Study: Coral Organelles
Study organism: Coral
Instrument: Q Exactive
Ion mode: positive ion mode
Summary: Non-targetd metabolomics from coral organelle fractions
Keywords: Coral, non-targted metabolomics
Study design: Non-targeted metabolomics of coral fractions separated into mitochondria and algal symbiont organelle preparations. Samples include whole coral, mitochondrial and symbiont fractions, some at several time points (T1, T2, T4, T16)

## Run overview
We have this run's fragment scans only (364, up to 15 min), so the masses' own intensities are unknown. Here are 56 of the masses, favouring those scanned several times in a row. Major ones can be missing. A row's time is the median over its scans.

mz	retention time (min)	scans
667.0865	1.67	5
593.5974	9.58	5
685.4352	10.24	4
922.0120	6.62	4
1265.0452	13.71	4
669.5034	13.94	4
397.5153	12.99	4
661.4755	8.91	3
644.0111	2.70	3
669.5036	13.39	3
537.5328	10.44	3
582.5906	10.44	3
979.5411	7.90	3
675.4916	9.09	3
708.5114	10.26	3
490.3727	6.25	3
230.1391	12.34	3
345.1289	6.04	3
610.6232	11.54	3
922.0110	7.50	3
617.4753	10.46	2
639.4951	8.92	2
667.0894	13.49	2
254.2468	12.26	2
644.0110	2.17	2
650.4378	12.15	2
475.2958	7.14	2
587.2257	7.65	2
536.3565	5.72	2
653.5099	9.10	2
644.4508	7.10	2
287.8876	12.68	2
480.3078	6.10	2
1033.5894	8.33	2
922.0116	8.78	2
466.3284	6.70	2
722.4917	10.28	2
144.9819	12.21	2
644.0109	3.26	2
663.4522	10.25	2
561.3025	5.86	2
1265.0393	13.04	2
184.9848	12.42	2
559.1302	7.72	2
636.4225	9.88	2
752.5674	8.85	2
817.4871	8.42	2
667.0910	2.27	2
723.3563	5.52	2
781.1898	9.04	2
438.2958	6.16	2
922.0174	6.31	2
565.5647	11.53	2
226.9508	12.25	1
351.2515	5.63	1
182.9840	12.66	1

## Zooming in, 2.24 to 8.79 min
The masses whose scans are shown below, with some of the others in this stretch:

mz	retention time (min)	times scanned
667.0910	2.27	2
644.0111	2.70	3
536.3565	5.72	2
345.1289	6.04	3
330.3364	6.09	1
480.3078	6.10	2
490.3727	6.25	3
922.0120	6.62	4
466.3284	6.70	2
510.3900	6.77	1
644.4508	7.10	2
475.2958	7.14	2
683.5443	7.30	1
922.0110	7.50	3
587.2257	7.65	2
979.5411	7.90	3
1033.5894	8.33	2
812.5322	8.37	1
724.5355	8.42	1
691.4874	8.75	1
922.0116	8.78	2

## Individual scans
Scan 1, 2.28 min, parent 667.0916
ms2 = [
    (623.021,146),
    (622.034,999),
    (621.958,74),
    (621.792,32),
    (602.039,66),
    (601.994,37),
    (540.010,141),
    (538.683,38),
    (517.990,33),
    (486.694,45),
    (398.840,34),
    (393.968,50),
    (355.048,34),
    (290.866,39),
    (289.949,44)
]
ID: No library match. Formula: undetermined. Precursor loses C2H7N to 622.034.

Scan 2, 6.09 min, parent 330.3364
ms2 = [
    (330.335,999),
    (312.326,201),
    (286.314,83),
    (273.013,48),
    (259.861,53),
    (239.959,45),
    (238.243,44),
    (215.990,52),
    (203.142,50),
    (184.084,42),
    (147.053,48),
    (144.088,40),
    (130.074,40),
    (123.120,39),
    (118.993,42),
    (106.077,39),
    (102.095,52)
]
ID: Tentative composition C20H44NO2+.

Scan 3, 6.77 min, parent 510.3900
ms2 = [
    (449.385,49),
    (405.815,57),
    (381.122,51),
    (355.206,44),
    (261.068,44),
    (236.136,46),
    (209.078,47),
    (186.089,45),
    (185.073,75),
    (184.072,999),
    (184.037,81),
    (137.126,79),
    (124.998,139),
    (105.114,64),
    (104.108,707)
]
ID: Composition C26H57NO6P+; not identified further. A better scan would help confirm this.

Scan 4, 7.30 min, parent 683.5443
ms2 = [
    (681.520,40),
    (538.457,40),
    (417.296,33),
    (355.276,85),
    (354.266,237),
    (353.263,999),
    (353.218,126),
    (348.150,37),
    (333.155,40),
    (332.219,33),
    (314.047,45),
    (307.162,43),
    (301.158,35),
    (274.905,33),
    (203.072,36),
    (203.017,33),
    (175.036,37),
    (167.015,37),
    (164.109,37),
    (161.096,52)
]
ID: Composition C38H76NaO8+; not identified further.

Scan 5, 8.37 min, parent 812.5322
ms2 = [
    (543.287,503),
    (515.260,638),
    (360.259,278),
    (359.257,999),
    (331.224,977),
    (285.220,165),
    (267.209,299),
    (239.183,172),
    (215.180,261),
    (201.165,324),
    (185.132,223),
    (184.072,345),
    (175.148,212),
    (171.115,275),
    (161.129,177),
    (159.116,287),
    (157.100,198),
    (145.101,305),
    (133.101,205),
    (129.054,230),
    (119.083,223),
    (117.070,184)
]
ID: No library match. Formula: undetermined. Small ions: 159.116 C12H15+, 145.101 C11H13+, 133.101 C10H13+, 117.070 C9H9+.

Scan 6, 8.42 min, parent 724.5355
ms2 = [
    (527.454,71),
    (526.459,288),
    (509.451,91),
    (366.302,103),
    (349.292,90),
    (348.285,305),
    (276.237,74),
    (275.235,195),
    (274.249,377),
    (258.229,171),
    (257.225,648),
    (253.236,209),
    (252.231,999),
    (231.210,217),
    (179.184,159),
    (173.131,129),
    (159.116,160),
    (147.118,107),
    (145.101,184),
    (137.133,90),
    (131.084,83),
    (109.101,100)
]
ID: Tentative composition C41H74NO9+. A better scan would help confirm this.

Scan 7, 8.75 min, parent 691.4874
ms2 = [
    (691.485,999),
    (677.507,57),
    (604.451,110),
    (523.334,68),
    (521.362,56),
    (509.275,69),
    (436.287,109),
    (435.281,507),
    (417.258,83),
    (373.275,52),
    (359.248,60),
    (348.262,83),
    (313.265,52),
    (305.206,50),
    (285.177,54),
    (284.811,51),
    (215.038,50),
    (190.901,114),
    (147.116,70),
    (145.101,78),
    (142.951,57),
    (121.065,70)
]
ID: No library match. Formula: undetermined. Small ions: 145.101 C11H13+, 121.065 C8H9O+.

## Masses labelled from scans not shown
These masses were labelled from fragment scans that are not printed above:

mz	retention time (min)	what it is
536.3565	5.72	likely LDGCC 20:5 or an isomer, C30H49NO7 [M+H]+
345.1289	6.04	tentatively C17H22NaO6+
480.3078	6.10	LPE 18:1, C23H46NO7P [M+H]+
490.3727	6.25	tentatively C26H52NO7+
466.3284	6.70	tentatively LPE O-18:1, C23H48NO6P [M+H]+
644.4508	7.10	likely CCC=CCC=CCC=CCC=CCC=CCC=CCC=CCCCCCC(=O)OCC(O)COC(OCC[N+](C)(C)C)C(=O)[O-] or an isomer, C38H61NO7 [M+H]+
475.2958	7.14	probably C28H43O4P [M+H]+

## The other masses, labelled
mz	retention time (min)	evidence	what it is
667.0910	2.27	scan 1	no label
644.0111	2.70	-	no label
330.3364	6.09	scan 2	tentatively C20H44NO2+
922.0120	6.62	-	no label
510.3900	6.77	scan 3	probably C26H57NO6P+
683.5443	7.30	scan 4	probably C38H76NaO8+
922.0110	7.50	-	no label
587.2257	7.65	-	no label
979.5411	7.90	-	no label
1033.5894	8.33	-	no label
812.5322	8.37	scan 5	no label
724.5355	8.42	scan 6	tentatively C41H74NO9+
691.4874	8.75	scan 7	no label
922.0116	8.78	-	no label